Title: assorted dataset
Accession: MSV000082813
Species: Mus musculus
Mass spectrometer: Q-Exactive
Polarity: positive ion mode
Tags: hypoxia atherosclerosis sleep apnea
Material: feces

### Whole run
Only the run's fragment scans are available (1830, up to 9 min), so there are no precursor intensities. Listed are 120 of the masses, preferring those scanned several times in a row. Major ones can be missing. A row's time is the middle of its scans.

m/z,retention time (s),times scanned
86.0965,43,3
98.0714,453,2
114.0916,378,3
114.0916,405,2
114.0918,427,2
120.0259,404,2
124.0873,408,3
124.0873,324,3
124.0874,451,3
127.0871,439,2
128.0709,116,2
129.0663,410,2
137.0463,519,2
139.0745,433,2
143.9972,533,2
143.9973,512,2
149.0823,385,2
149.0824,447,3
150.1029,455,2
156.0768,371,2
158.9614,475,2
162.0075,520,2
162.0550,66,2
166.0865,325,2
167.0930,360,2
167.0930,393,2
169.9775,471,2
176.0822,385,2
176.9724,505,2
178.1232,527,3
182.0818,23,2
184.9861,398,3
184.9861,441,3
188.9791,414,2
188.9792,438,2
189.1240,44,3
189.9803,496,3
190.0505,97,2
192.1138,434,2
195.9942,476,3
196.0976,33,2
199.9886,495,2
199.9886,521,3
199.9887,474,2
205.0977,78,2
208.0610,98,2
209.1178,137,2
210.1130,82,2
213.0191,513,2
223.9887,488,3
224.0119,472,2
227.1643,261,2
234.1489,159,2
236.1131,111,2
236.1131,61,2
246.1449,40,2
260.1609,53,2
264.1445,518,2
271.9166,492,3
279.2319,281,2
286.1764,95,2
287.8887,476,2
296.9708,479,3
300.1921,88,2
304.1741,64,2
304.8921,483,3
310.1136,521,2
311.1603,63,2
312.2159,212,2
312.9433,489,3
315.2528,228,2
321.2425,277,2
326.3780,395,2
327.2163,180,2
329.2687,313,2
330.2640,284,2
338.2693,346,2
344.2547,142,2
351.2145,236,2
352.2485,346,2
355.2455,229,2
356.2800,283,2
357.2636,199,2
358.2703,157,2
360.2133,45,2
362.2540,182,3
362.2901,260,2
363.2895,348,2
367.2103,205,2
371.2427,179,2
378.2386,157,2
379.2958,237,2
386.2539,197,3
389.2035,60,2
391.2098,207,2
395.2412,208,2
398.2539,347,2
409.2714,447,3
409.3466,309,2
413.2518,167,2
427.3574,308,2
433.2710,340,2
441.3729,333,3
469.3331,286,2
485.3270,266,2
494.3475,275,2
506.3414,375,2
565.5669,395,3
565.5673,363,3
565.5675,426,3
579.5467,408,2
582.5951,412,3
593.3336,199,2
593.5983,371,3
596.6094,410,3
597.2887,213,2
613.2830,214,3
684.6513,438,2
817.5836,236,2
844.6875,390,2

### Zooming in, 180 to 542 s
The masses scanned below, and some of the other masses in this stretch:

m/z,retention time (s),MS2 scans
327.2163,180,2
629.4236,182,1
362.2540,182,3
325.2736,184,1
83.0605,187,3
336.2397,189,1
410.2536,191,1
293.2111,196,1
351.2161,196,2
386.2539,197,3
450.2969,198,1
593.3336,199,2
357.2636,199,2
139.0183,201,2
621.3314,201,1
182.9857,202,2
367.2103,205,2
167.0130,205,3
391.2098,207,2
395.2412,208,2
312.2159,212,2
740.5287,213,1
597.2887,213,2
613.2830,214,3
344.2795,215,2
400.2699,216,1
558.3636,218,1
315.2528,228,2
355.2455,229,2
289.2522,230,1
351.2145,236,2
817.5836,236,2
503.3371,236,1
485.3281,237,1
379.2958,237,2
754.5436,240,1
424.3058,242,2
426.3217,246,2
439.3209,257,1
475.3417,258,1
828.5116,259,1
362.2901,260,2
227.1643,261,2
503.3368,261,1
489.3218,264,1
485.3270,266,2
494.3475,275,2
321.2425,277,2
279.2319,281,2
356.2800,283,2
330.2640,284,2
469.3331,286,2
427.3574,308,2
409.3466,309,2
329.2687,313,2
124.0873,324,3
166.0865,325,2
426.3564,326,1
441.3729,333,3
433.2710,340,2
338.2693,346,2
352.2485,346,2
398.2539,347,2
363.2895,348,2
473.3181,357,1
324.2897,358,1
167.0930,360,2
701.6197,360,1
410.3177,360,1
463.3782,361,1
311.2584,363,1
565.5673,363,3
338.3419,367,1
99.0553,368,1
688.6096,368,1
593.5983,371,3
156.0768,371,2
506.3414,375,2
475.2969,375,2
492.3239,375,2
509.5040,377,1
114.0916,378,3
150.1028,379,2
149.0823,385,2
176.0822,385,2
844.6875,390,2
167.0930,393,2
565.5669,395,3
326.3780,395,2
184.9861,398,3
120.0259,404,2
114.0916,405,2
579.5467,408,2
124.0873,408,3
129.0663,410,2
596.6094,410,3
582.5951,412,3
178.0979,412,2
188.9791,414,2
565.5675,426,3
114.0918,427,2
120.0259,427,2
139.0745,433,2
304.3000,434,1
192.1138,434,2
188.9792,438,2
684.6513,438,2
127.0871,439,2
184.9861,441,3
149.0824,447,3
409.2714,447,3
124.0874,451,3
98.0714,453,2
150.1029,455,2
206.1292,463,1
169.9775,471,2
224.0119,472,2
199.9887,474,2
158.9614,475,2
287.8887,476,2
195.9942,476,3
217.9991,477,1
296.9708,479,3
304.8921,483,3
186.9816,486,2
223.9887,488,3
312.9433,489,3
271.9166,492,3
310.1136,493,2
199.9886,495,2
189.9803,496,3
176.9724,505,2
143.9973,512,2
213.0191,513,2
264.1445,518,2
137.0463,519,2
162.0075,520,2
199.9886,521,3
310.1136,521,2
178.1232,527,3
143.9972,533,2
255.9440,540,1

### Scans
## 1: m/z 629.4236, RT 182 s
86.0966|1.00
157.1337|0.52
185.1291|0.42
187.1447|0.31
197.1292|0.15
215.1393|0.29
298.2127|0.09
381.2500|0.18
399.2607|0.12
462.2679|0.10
C30H57N6O8+; most likely C30H56N6O8 as [M+H]+. No structure assigned.
Annotated peaks:
- 86.0966: C5H12N+
- 157.1337: C8H17N2O+
- 185.1291: C9H17N2O2+
- 187.1447: C9H19N2O2+
- 197.1292: C10H17N2O2+
- 215.1393: C10H19N2O3+
- 298.2127: C15H28N3O3+
- 399.2607: C19H35N4O5+

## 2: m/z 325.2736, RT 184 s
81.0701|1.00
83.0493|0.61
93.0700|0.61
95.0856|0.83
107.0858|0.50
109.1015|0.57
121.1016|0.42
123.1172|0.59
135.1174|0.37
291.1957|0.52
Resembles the [M+H-H2O]+ spectrum of FA 18:1;O2 (m/z 297.2424); the precursor differs by +C2H4. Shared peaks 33, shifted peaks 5. Ion formula C20H37O3+. Reads as C2H4 more (chain two carbons longer, or two methyls). The link is tentative.
Annotated peaks:
- 81.0701: C6H9+
- 83.0493: C5H7O+
- 93.0700: C7H9+
- 95.0856: C7H11+
- 107.0858: C8H11+
- 109.1015: C8H13+
- 121.1016: C9H13+
- 123.1172: C9H15+
- 135.1174: C10H15+ (C10H22O3 lost)

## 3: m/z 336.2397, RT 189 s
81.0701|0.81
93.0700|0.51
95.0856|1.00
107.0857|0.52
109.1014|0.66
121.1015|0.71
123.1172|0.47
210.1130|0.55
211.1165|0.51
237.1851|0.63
The ion is C16H34NO6+. Class: Fatty Acyls.
Annotated peaks:
- 81.0701: C6H9+
- 93.0700: C7H9+
- 95.0856: C7H11+
- 107.0857: C8H11+
- 109.1014: C8H13+
- 121.1015: C9H13+
- 123.1172: C9H15+
- 237.1851: C15H25O2+

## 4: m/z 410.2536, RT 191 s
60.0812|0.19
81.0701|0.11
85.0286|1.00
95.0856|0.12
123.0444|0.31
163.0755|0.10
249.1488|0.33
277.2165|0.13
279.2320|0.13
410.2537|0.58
Level 3: CAR 15:4;O2 | C22H35NO6 | [M+H]+.
Annotated peaks:
- 60.0812: C3H10N+
- 81.0701: C6H9+
- 85.0286: C4H5O2+
- 95.0856: C7H11+
- 123.0444: C7H7O2+
- 163.0755: C10H11O2+
- 249.1488: C15H21O3+ (C7H15NO3 lost)
- 277.2165: C18H29O2+ (C4H7NO4 lost)
- 279.2320: C18H31O2+ (C4H5NO4 lost)
- 410.2537: C22H36NO6+ precursor

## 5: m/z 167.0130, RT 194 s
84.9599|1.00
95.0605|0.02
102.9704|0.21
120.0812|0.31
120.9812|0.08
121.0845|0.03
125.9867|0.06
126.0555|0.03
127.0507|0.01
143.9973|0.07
Probably not a sample metabolite as such: calcium adduct ion, CaC5H7N2O2+.

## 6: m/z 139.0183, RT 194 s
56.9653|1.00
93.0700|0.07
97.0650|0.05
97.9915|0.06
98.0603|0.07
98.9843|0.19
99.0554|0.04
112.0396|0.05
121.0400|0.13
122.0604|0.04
Reads as inorganic or metal-containing ion. A better scan would help confirm this.

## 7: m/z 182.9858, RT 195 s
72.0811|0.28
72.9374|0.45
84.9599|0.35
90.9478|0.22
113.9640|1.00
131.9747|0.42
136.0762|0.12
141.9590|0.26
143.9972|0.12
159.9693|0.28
Reads as inorganic or metal-containing ion.

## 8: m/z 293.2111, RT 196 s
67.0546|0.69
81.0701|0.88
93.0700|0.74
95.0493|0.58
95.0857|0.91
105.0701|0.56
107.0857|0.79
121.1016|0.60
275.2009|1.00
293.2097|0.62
[M+H-2H2O]+ of FA 18:2;O3, C18H32O5; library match, given at the level the spectrum supports.
Annotated peaks:
- 67.0546: C5H7+
- 81.0701: C6H9+
- 93.0700: C7H9+
- 95.0493: C6H7O+ (C12H22O2 lost)
- 95.0857: C7H11+ (C11H18O3 lost)
- 105.0701: C8H9+ (C10H20O3 lost)
- 107.0857: C8H11+ (C10H18O3 lost)
- 121.1016: C9H13+ (C9H16O3 lost)
- 275.2009: C18H27O2+ (H2O lost)
- 293.2097: C18H29O3+ precursor

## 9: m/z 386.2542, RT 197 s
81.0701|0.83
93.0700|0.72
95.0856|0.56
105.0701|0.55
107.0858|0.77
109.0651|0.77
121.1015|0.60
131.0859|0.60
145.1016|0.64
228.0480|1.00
The ion is C20H36NO6+.
Annotated peaks:
- 81.0701: C6H9+
- 93.0700: C7H9+
- 95.0856: C7H11+
- 105.0701: C8H9+
- 107.0858: C8H11+
- 109.0651: C7H9O+
- 121.1015: C9H13+
- 131.0859: C10H11+
- 145.1016: C11H13+

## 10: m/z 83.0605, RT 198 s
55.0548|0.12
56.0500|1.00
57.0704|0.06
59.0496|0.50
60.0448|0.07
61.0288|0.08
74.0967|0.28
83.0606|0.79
Tentatively Fomepizole, Cc1cn[nH]c1 (C4H6N2, [M+H]+).
Possible structures for C4H6N2 [M+H]+ (probability):
- Fomepizole, Cc1cn[nH]c1 (63%)
- 4-methylimidazole, Cc1cnc[nH]1 (6%)
- none of these (31%)
Annotated peaks:
- 56.0500: C3H6N+ (HCN lost)
- 83.0606: C4H7N2+ precursor

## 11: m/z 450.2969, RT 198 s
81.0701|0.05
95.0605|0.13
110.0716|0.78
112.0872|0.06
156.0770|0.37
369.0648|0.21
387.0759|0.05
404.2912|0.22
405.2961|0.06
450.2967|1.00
Best ion formula, uncertain: C24H40N3O5+.
Annotated peaks:
- 81.0701: C6H9+
- 95.0605: C5H7N2+
- 110.0716: C5H8N3+
- 112.0872: C5H10N3+
- 156.0770: C6H10N3O2+
- 404.2912: C23H38N3O3+ (CH2O2 lost)
- 450.2967: C24H40N3O5+ precursor

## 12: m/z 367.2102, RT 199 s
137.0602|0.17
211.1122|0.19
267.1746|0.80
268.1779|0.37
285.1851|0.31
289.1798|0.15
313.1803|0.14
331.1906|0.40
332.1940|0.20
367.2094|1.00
Mass differences fit 2 H2O to 331.1906. By mass alone: 137.0602 C8H9O2+. No confident formula. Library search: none.

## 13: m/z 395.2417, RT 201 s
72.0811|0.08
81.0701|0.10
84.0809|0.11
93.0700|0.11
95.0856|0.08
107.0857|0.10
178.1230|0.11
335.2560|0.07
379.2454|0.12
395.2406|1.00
By mass alone: 107.0857 C8H11+, 95.0856 C7H11+, 93.0700 C7H9+, 84.0809 C5H10N+, 81.0701 C6H9+, 72.0811 C4H10N+. Commonly read as 84.0809 (lysine or pipecolate immonium), though other structures fit. No confident formula. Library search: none.

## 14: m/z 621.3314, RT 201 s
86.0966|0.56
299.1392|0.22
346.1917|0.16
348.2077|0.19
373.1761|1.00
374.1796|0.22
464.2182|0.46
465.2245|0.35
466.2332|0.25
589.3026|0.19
C34H45N4O7+; most likely C34H44N4O7 as [M+H]+. No structure assigned. Class: Tetrapyrroles and derivatives.
Possible structures for C34H44N4O7 [M+H]+ (probability):
- CCC1=C(C)C(Cc2[nH]c(C=C3N=C(C=C4NC(=O)C(C)C4C(C)OC)C(C)=C3CCC(=O)O)c(CCC(=O)O)c2C)NC1=O (in silico) (11%)
- none of these (89%)
Annotated peaks:
- 86.0966: C5H12N+
- 299.1392: C17H19N2O3+
- 346.1917: C22H24N3O+
- 348.2077: C22H26N3O+
- 373.1761: C20H25N2O5+
- 464.2182: C26H30N3O5+ (C8H15NO2 lost)
- 466.2332: C26H32N3O5+ (C8H13NO2 lost)
- 589.3026: C33H41N4O6+ (CH4O lost)

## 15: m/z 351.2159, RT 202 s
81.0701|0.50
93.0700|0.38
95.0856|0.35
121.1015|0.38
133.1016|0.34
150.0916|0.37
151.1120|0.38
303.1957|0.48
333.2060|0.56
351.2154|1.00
Mass differences fit H2O to 333.2060. By mass alone: 151.1120 C10H15O+, 150.0916 C9H12NO+, 133.1016 C10H13+, 121.1015 C9H13+, 95.0856 C7H11+, 93.0700 C7H9+, 81.0701 C6H9+. No confident formula. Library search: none.

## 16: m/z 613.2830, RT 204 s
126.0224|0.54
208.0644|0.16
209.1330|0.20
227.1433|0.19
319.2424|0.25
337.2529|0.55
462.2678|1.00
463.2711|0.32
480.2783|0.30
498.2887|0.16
The ion is C26H49N2O10S2+.

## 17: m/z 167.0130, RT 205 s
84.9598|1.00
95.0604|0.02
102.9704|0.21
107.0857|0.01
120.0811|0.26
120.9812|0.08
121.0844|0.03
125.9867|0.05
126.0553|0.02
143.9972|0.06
Probably not a sample metabolite as such: calcium adduct ion, CaC5H7N2O2+.

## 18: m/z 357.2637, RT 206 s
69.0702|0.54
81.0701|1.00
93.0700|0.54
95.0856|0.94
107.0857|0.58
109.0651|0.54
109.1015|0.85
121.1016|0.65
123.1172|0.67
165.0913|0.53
By mass alone: 123.1172 C9H15+, 121.1016 C9H13+, 109.1015 C8H13+, 109.0651 C7H9O+, 107.0857 C8H11+, 95.0856 C7H11+, 93.0700 C7H9+, 81.0701 C6H9+, 69.0702 C5H9+. No confident formula. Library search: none.

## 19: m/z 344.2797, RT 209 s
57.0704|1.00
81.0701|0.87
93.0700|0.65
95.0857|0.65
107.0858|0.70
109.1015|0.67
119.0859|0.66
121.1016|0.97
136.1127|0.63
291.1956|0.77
The ion is C19H38NO4+. A better scan would help confirm this.
Annotated peaks:
- 57.0704: C4H9+
- 81.0701: C6H9+
- 93.0700: C7H9+
- 95.0857: C7H11+
- 107.0858: C8H11+
- 109.1015: C8H13+
- 119.0859: C9H11+
- 121.1016: C9H13+

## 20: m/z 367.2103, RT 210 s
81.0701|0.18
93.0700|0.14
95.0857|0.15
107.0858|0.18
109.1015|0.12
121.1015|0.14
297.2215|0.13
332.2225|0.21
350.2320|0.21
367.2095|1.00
By mass alone: 121.1015 C9H13+, 109.1015 C8H13+, 107.0858 C8H11+, 95.0857 C7H11+, 93.0700 C7H9+, 81.0701 C6H9+. No confident formula. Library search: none.

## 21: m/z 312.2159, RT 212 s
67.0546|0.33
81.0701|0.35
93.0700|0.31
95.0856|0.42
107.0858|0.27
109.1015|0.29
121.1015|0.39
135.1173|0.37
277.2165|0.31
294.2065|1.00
Best ion formula, uncertain: C17H30NO4+.
Annotated peaks:
- 67.0546: C5H7+
- 81.0701: C6H9+
- 93.0700: C7H9+
- 95.0856: C7H11+
- 107.0858: C8H11+
- 109.1015: C8H13+
- 121.1015: C9H13+ (C8H17NO4 lost)
- 135.1173: C10H15+ (C7H15NO4 lost)
- 294.2065: C17H28NO3+ (H2O lost)

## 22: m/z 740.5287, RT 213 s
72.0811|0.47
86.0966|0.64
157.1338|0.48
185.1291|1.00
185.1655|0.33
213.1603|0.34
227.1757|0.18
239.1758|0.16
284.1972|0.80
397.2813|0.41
C37H70N7O8+; most likely C37H69N7O8 as [M+H]+. No structure assigned. Class: Carboxylic acids and derivatives.
Annotated peaks:
- 72.0811: C4H10N+
- 86.0966: C5H12N+
- 157.1338: C8H17N2O+
- 185.1291: C9H17N2O2+
- 185.1655: C10H21N2O+
- 213.1603: C11H21N2O2+
- 227.1757: C12H23N2O2+
- 239.1758: C13H23N2O2+
- 284.1972: C14H26N3O3+

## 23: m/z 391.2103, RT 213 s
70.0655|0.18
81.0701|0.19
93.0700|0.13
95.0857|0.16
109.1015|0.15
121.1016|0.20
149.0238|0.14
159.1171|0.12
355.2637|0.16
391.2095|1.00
By mass alone: 159.1171 C12H15+, 121.1016 C9H13+, 109.1015 C8H13+, 95.0857 C7H11+, 93.0700 C7H9+, 81.0701 C6H9+, 70.0655 C4H8N+. Commonly read as 70.0655 (proline immonium), though other structures fit. No confident formula. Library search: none.

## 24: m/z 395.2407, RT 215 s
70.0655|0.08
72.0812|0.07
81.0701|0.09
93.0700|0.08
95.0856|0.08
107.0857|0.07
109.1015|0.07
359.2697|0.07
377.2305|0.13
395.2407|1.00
Level 4: C18H30N6O4 | [M+H]+.
Annotated peaks:
- 70.0655: C4H8N+
- 72.0812: C4H10N+
- 81.0701: C6H9+
- 93.0700: C7H9+
- 95.0856: C7H11+
- 107.0857: C8H11+
- 109.1015: C8H13+
- 377.2305: C18H29N6O3+ (H2O lost)
- 395.2407: C18H31N6O4+ precursor

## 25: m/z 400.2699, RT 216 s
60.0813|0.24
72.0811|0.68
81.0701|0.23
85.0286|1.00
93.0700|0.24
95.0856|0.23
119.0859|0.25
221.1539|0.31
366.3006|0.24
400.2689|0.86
Level 3: CAR 14:2;O2 | C21H37NO6 | [M+H]+.
Annotated peaks:
- 60.0813: C3H10N+
- 72.0811: C4H10N+
- 81.0701: C6H9+
- 85.0286: C4H5O2+
- 93.0700: C7H9+
- 95.0856: C7H11+
- 119.0859: C9H11+
- 221.1539: C14H21O2+ (C7H17NO4 lost)
- 400.2689: C21H38NO6+ precursor

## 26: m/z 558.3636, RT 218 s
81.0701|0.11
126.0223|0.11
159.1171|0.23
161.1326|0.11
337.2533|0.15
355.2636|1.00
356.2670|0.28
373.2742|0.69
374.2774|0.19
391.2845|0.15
C29H52NO9+; most likely C29H48O9 as [M+NH4]+. No structure assigned. Much of the strong signal is not assigned to this ion.

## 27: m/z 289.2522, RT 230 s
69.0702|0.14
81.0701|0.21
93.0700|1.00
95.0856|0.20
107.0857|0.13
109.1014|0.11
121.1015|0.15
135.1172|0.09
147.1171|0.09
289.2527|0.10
The ion is C20H33O+. Class: Prenol lipids.
Annotated peaks:
- 69.0702: C5H9+
- 81.0701: C6H9+
- 93.0700: C7H9+ (C13H24O lost)
- 95.0856: C7H11+ (C13H22O lost)
- 107.0857: C8H11+ (C12H22O lost)
- 109.1014: C8H13+ (C12H20O lost)
- 121.1015: C9H13+ (C11H20O lost)
- 135.1172: C10H15+ (C10H18O lost)
- 147.1171: C11H15+ (C9H18O lost)
- 289.2527: C20H33O+ precursor

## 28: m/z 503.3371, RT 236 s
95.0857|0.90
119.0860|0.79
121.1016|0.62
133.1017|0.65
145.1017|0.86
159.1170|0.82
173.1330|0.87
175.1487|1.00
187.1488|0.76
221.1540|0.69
[M+H]+ of C30H46O6. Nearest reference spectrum ilexgeninA, C1CC(C)C(C)(O)C2C3=CCC4C5(C)CCC(O)C(C)(C(=O)O)C5CCC4(C)C3(C)CCC12C(=O)O; the fit is partial, so an isomer is as likely.
Annotated peaks:
- 95.0857: C7H11+
- 119.0860: C9H11+
- 121.1016: C9H13+
- 133.1017: C10H13+
- 145.1017: C11H13+
- 159.1170: C12H15+
- 173.1330: C13H17+
- 175.1487: C13H19+
- 187.1488: C14H19+
- 221.1540: C14H21O2+

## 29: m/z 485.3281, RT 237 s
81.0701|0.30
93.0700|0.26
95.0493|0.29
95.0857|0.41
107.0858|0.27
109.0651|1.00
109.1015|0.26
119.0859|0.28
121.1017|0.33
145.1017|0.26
Appears at about the same time as scan 28, and together they fit one molecule, C30H46O6, as [M+H]+ there and [M+H-H2O]+ here. So this ion is probably C30H45O5+.
Annotated peaks:
- 81.0701: C6H9+
- 93.0700: C7H9+
- 95.0493: C6H7O+
- 95.0857: C7H11+
- 107.0858: C8H11+
- 109.0651: C7H9O+
- 109.1015: C8H13+
- 119.0859: C9H11+
- 121.1017: C9H13+
- 145.1017: C11H13+

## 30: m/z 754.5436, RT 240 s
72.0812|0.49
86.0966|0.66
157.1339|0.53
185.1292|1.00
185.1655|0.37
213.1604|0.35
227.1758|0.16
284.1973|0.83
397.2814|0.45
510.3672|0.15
C38H72N7O8+; most likely C38H71N7O8 as [M+H]+. No structure assigned.
Annotated peaks:
- 72.0812: C4H10N+
- 86.0966: C5H12N+
- 157.1339: C8H17N2O+
- 185.1292: C9H17N2O2+
- 185.1655: C10H21N2O+
- 213.1604: C11H21N2O2+
- 227.1758: C12H23N2O2+
- 284.1973: C14H26N3O3+
- 510.3672: C26H48N5O5+

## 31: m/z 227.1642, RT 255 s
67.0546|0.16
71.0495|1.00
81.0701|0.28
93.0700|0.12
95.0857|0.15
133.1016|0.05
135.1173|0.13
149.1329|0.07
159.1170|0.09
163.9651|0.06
The ion is C13H23O3+.
Annotated peaks:
- 67.0546: C5H7+ (C8H16O3 lost)
- 71.0495: C4H7O+ (C9H16O2 lost)
- 81.0701: C6H9+ (C7H14O3 lost)
- 93.0700: C7H9+ (C6H14O3 lost)
- 95.0857: C7H11+ (C6H12O3 lost)
- 133.1016: C10H13+
- 135.1173: C10H15+ (C3H8O3 lost)
- 149.1329: C11H17+ (C2H6O3 lost)
- 159.1170: C12H15+

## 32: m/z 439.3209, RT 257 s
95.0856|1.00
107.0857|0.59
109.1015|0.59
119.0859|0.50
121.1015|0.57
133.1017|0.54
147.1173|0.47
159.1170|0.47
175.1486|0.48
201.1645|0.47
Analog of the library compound (CC(=CCCC(C)C1CCC2(C)C3=CCC4C(C)(C)C(=O)CCC4(C)C3CCC12C)C(=O)O); mass difference -16.0313, -CH4. 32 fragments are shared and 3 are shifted. Formula C29H42O3, [M+H]+. The formula is firmer than the structure.
Annotated peaks:
- 95.0856: C7H11+
- 107.0857: C8H11+
- 109.1015: C8H13+
- 119.0859: C9H11+
- 121.1015: C9H13+
- 133.1017: C10H13+
- 147.1173: C11H15+
- 159.1170: C12H15+
- 175.1486: C13H19+
- 201.1645: C15H21+

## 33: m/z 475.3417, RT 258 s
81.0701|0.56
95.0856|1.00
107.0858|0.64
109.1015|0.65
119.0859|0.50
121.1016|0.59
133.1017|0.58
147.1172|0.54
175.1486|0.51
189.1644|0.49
The ion is C29H47O5+.
Annotated peaks:
- 81.0701: C6H9+
- 95.0856: C7H11+
- 107.0858: C8H11+
- 109.1015: C8H13+
- 119.0859: C9H11+
- 121.1016: C9H13+
- 133.1017: C10H13+
- 147.1172: C11H15+
- 175.1486: C13H19+
- 189.1644: C14H21+

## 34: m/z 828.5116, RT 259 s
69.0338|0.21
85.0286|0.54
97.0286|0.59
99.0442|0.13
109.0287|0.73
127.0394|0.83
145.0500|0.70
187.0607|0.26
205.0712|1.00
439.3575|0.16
C43H74NO14+; most likely C43H70O14 as [M+NH4]+. No structure assigned. Class: Prenol lipids.
Annotated peaks:
- 69.0338: C4H5O+
- 85.0286: C4H5O2+
- 97.0286: C5H5O2+
- 99.0442: C5H7O2+
- 109.0287: C6H5O2+
- 127.0394: C6H7O3+
- 145.0500: C6H9O4+
- 187.0607: C8H11O5+
- 205.0712: C8H13O6+
- 439.3575: C30H47O2+

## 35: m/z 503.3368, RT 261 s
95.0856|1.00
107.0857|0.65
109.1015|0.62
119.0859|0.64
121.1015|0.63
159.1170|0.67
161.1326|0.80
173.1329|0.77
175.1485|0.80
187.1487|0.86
C30H47O6+; most likely C30H46O6 as [M+H]+. No structure assigned.
Annotated peaks:
- 95.0856: C7H11+
- 107.0857: C8H11+
- 109.1015: C8H13+
- 119.0859: C9H11+
- 121.1015: C9H13+
- 159.1170: C12H15+
- 161.1326: C12H17+
- 173.1329: C13H17+
- 175.1485: C13H19+
- 187.1487: C14H19+

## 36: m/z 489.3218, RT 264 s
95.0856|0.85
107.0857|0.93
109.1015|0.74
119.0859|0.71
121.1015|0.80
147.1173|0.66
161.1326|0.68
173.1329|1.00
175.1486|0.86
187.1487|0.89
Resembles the [M+H]+ spectrum of a known compound (CC1CCC2(C(=O)O)CCC3(C)C(=CCC4C5(C)C(O)C(O)C(O)C(C)(C)C5CCC43C)C2C1(C)O, m/z 505.3524); the precursor differs by -CH4. 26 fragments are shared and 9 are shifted. Ion C29H45O6+, neutral C29H44O6. The formula is firmer than the structure.
Annotated peaks:
- 95.0856: C7H11+
- 107.0857: C8H11+
- 119.0859: C9H11+
- 121.1015: C9H13+
- 147.1173: C11H15+
- 161.1326: C12H17+
- 173.1329: C13H17+
- 175.1486: C13H19+
- 187.1487: C14H19+

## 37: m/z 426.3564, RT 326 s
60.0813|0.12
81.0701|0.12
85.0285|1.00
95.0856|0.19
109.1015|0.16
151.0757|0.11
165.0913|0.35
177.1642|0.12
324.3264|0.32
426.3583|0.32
The ion is C25H48NO4+. A better scan would help confirm this.
Annotated peaks:
- 60.0813: C3H10N+
- 81.0701: C6H9+
- 85.0285: C4H5O2+
- 95.0856: C7H11+
- 109.1015: C8H13+
- 151.0757: C9H11O2+
- 165.0913: C10H13O2+
- 177.1642: C13H21+
- 324.3264: C21H42NO+ (C4H6O3 lost)
- 426.3583: C25H48NO4+ precursor

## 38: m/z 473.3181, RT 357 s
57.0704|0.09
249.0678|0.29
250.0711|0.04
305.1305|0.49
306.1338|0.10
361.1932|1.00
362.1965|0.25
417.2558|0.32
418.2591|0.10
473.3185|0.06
C29H46O3P+; most likely C29H45O3P as [M+H]+. No structure assigned. Class: Benzene and substituted derivatives.
Possible structures for C29H45O3P [M+H]+ (probability):
- CC(C)(C)c1ccc(OP(C)(=O)Oc2ccc(C(C)(C)C)cc2C(C)(C)C)c(C(C)(C)C)c1 (25%)
- bis(2,4-ditert-butylphenyl) methyl phosphite, COP(Oc1ccc(C(C)(C)C)cc1C(C)(C)C)Oc1ccc(C(C)(C)C)cc1C(C)(C)C (14%)
- Cc1cc(C(C)(C)C)c(OP(O)Oc2ccc(C(C)(C)C)cc2C(C)(C)C)c(C(C)(C)C)c1 (11%)
- none of these (50%)
Annotated peaks:
- 57.0704: C4H9+
- 249.0678: C13H14O3P+
- 305.1305: C17H22O3P+ (C12H24 lost)
- 361.1932: C21H30O3P+ (C8H16 lost)
- 417.2558: C25H38O3P+ (C4H8 lost)
- 473.3185: C29H46O3P+ precursor

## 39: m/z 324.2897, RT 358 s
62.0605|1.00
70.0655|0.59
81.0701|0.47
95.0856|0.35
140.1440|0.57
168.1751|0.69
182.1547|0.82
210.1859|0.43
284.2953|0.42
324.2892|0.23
N-acylethanolamine; NAE 18:2; C20H37NO2; [M+H]+.
Annotated peaks:
- 62.0605: C2H8NO+
- 70.0655: C4H8N+
- 81.0701: C6H9+
- 95.0856: C7H11+
- 140.1440: C9H18N+ (C11H20O2 lost)
- 168.1751: C11H22N+ (C9H16O2 lost)
- 182.1547: C11H20NO+ (C9H18O lost)
- 210.1859: C13H24NO+ (C7H14O lost)
- 324.2892: C20H38NO2+ precursor

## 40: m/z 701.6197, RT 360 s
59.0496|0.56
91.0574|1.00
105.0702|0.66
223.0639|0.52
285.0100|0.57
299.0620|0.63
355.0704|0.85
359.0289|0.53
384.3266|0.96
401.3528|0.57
Reads as siloxane background ion.

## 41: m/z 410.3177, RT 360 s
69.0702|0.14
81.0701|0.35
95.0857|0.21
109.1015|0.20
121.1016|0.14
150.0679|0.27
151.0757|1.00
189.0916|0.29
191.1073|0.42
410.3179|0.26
The ion is best explained as C28H42O2+.
Annotated peaks:
- 69.0702: C5H9+
- 81.0701: C6H9+
- 95.0857: C7H11+
- 109.1015: C8H13+
- 121.1016: C9H13+
- 150.0679: C9H10O2+•
- 151.0757: C9H11O2+
- 189.0916: C12H13O2+
- 191.1073: C12H15O2+
- 410.3179: C28H42O2+ precursor

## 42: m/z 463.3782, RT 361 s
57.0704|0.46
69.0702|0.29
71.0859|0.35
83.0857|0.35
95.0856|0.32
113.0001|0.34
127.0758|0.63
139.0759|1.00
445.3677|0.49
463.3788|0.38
The ion is C29H51O4+.
Annotated peaks:
- 57.0704: C4H9+
- 69.0702: C5H9+
- 71.0859: C5H11+
- 83.0857: C6H11+
- 95.0856: C7H11+
- 127.0758: C7H11O2+
- 139.0759: C8H11O2+
- 445.3677: C29H49O3+ (H2O lost)
- 463.3788: C29H51O4+ precursor

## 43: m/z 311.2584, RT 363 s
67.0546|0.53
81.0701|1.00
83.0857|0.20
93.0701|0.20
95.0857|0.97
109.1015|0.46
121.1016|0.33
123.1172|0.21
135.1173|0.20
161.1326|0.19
The ion is C19H35O3+. Class: Fatty Acyls.
Annotated peaks:
- 67.0546: C5H7+
- 81.0701: C6H9+
- 83.0857: C6H11+
- 93.0701: C7H9+
- 95.0857: C7H11+
- 109.1015: C8H13+
- 121.1016: C9H13+ (C10H22O3 lost)
- 123.1172: C9H15+ (C10H20O3 lost)
- 135.1173: C10H15+ (C9H20O3 lost)
- 161.1326: C12H17+

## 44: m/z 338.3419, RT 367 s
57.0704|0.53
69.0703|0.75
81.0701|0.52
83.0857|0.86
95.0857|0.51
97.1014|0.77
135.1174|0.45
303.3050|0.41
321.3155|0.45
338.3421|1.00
FA 22:1 amide, C22H43NO, [M+H]+ (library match).
Annotated peaks:
- 57.0704: C4H9+
- 69.0703: C5H9+
- 81.0701: C6H9+
- 83.0857: C6H11+
- 95.0857: C7H11+
- 97.1014: C7H13+
- 135.1174: C10H15+
- 303.3050: C22H39+ (H2O + NH3 lost)
- 321.3155: C22H41O+ (NH3 lost)
- 338.3421: C22H44NO+ precursor

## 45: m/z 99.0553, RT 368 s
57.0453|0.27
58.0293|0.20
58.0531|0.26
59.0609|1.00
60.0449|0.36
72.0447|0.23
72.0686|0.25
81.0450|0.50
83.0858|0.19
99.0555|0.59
The ion is C4H7N2O+.
Annotated peaks:
- 57.0453: C2H5N2+ (C2H2O lost)
- 58.0293: C2H4NO+ (C2H3N lost)
- 60.0449: C2H6NO+ (C2HN lost)
- 72.0447: C3H6NO+ (HCN lost)
- 81.0450: C4H5N2+ (H2O lost)
- 99.0555: C4H7N2O+ precursor

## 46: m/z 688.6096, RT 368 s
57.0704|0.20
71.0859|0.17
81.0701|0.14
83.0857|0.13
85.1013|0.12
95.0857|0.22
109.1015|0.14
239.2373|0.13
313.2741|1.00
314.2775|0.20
C40H82NO7+; most likely C40H78O7 as [M+NH4]+. No structure assigned. Class: Glycerolipids.
Possible structures for C40H78O7 [M+NH4]+ (probability):
- CCCCCCCCCCCCCCCCCC(=O)OCC(O)COCC(O)COC(=O)CCCCCCCCCCCCCCC (in silico) (6%)
- CCCCCCCCCCCCCCCCCC(=O)OCC(COC(=O)CCCCCCCCCCCCCCC)OCC(O)CO (4%)
- CCCCCCCCCCCCCCCCCC(=O)OCC(CO)OC(CO)COC(=O)CCCCCCCCCCCCCCC (4%)
- none of these (86%)
Annotated peaks:
- 57.0704: C4H9+
- 71.0859: C5H11+
- 81.0701: C6H9+
- 83.0857: C6H11+
- 85.1013: C6H13+
- 95.0857: C7H11+
- 109.1015: C8H13+
- 239.2373: C16H31O+
- 313.2741: C19H37O3+

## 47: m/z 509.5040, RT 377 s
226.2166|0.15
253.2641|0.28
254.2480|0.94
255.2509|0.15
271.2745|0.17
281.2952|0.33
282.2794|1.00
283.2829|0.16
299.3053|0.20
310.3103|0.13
[M+H]+ of C32H64N2O2; probably N-[2-(tetradecanoylamino)ethyl]hexadecanamide, CCCCCCCCCCCCCCCC(=O)NCCNC(=O)CCCCCCCCCCCCC or a near isomer.
Annotated peaks:
- 226.2166: C14H28NO+
- 253.2641: C16H33N2+
- 254.2480: C16H32NO+
- 271.2745: C16H35N2O+
- 281.2952: C18H37N2+
- 282.2794: C18H36NO+
- 299.3053: C18H39N2O+
- 310.3103: C20H40NO+ (C12H25NO lost)

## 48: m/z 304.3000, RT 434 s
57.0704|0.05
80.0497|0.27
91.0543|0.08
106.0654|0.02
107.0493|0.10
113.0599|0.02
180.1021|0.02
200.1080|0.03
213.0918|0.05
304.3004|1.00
[M]+ of C21H38N; a weak lead is Benzododecinium, CCCCCCCCCCCC[N+](C)(C)Cc1ccccc1 or something close to it.
Annotated peaks:
- 57.0704: C4H9+
- 80.0497: C5H6N+
- 91.0543: C7H7+
- 106.0654: C7H8N+ (C14H30 lost)
- 304.3004: C21H38N+ precursor

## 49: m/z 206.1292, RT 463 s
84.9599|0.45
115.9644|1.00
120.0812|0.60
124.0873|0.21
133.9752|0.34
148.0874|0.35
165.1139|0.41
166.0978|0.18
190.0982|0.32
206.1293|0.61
By mass alone: 166.0978 C8H12N3O+, 165.1139 C8H13N4+, 148.0874 C8H10N3+, 124.0873 C6H10N3+, 120.0812 C8H10N+. Commonly read as 120.0812 (phenylalanine immonium), though other structures fit. No confident formula. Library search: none.

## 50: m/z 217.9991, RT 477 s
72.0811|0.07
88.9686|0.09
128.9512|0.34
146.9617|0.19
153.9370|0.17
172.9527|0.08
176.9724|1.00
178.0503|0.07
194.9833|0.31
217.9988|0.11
Reads as inorganic or metal-containing ion.

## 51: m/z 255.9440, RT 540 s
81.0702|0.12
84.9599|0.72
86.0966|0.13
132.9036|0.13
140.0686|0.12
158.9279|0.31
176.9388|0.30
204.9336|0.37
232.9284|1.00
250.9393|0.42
Reads as inorganic or metal-containing ion.

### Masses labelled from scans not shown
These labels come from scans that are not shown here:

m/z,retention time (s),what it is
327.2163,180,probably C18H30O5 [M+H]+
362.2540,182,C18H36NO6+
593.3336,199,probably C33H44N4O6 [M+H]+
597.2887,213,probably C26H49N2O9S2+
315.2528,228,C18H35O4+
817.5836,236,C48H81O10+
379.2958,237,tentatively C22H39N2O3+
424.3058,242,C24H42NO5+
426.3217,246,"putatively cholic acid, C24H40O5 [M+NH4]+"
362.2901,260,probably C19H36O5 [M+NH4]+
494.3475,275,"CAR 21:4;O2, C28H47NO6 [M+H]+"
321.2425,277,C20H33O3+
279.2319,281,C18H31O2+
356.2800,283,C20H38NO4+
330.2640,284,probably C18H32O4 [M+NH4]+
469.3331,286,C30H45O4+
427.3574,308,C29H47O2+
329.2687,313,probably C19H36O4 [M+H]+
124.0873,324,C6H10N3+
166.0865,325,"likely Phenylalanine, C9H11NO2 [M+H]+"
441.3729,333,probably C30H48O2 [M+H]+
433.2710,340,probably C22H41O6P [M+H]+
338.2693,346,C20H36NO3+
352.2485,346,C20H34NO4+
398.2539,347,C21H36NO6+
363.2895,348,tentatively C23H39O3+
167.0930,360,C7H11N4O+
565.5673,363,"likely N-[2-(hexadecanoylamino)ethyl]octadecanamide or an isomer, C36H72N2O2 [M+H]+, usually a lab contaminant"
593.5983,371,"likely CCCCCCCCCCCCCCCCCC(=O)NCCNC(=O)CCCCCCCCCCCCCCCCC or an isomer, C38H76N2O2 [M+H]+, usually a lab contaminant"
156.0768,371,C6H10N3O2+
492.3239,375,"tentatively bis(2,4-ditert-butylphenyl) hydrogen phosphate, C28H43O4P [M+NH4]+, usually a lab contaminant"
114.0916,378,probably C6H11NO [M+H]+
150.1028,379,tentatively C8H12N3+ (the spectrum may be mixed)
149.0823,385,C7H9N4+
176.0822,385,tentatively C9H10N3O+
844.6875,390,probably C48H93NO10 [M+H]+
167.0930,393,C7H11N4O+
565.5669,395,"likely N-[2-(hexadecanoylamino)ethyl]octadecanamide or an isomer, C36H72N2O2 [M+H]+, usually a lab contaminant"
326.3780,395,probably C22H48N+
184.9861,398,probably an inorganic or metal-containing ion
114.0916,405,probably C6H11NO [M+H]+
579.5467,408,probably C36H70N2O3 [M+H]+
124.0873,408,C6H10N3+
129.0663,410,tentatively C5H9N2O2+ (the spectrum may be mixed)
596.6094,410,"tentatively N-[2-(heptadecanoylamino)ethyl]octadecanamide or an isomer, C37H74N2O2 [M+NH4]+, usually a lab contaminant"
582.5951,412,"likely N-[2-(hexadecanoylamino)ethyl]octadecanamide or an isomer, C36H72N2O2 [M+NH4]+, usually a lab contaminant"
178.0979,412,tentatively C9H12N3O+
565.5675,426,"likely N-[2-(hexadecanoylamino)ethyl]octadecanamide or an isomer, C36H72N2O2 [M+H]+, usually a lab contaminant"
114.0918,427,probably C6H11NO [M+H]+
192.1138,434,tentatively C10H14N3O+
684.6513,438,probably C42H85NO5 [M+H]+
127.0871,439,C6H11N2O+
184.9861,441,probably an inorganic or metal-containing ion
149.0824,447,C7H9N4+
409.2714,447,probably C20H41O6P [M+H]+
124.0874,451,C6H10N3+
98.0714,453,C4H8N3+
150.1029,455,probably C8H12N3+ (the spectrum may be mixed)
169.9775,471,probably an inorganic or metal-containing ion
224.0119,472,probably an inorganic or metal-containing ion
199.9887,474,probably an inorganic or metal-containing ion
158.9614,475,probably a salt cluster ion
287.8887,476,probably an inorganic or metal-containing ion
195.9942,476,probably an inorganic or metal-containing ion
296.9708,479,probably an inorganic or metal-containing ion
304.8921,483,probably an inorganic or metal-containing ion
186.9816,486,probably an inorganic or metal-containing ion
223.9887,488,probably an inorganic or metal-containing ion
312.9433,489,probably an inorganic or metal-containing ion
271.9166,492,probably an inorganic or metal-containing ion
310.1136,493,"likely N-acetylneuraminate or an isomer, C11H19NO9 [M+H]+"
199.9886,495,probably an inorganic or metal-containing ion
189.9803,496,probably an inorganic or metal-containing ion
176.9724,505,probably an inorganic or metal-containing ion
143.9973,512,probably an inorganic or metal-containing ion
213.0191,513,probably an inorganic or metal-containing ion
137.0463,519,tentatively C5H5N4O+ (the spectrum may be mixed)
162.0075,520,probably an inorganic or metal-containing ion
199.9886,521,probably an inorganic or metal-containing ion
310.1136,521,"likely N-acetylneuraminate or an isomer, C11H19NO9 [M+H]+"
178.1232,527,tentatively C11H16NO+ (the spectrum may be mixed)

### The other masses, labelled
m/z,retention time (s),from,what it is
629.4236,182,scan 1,probably C30H56N6O8 [M+H]+
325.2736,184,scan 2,C20H37O3+
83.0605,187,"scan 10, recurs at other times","tentatively Fomepizole, C4H6N2 [M+H]+ (perhaps background, or a peak's tail)"
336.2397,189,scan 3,C16H34NO6+
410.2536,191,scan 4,"CAR 15:4;O2, C22H35NO6 [M+H]+"
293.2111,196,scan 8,"putatively FA 18:2;O3, C18H32O5 [M+H-2H2O]+"
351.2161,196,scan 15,no label
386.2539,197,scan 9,C20H36NO6+
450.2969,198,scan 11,tentatively C24H40N3O5+
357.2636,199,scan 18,no label
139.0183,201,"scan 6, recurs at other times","probably an inorganic or metal-containing ion (perhaps background, or a peak's tail)"
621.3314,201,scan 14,probably C34H44N4O7 [M+H]+
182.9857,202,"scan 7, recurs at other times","probably an inorganic or metal-containing ion (perhaps background, or a peak's tail)"
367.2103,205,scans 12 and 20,no label
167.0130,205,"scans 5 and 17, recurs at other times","probably a calcium adduct ion (perhaps background, or a peak's tail)"
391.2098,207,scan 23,no label
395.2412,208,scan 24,probably C18H30N6O4 [M+H]+
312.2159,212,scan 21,tentatively C17H30NO4+
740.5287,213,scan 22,probably C37H69N7O8 [M+H]+
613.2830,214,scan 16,probably C26H49N2O10S2+
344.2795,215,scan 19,probably C19H38NO4+
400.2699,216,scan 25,"CAR 14:2;O2, C21H37NO6 [M+H]+"
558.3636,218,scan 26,probably C29H48O9 [M+NH4]+ (the spectrum may be mixed)
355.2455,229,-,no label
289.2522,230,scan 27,C20H33O+
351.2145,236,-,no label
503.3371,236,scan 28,"tentatively ilexgeninA or an isomer, C30H46O6 [M+H]+"
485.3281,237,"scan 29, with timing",probably [M+H-H2O]+ of the molecule that gives 503.3371 (tentatively ilexgeninA or an isomer)
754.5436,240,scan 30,probably C38H71N7O8 [M+H]+
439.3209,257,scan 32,probably C29H42O3 [M+H]+
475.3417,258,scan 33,C29H47O5+
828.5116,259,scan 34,probably C43H70O14 [M+NH4]+
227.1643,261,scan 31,C13H23O3+
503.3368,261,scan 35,probably C30H46O6 [M+H]+
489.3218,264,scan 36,probably C29H44O6 [M+H]+
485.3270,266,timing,probably [M+H-H2O]+ of the molecule that gives 503.3368 (C30H46O6)
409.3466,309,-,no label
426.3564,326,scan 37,probably C25H48NO4+
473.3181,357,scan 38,probably C29H45O3P [M+H]+
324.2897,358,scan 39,"NAE 18:2, C20H37NO2 [M+H]+"
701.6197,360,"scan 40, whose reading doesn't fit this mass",no label
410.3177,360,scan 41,C28H42O2+
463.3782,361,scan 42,C29H51O4+
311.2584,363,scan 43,C19H35O3+
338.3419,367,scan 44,"putatively FA 22:1 amide, C22H43NO [M+H]+, usually a lab contaminant"
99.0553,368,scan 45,C4H7N2O+
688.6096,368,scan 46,probably C40H78O7 [M+NH4]+
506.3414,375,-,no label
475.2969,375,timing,"probably [M+H]+ of the molecule that gives 492.3239 (C28H43O4P), usually a lab contaminant"
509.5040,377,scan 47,"likely N-[2-(tetradecanoylamino)ethyl]hexadecanamide or an isomer, C32H64N2O2 [M+H]+, usually a lab contaminant"
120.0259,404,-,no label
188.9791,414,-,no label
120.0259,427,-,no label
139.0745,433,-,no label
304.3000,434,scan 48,"tentatively Benzododecinium or an isomer, C21H38N [M]+, usually a lab contaminant"
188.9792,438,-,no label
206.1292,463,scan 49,no label
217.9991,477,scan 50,probably an inorganic or metal-containing ion
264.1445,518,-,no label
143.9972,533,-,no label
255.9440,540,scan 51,probably an inorganic or metal-containing ion

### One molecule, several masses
- At 236 s, 2 masses probably come from one molecule, tentatively ilexgeninA or an isomer (C30H46O6): 503.3371 [M+H]+ and 485.3281 [M+H-H2O]+.
- At 261 s, 2 masses probably come from one molecule, C30H46O6: 503.3368 [M+H]+ and 485.3270 [M+H-H2O]+.
- At 375 s, 2 masses probably come from one molecule, tentatively bis(2,4-ditert-butylphenyl) hydrogen phosphate (C28H43O4P), usually a lab contaminant: 492.3239 [M+NH4]+ and 475.2969 [M+H]+.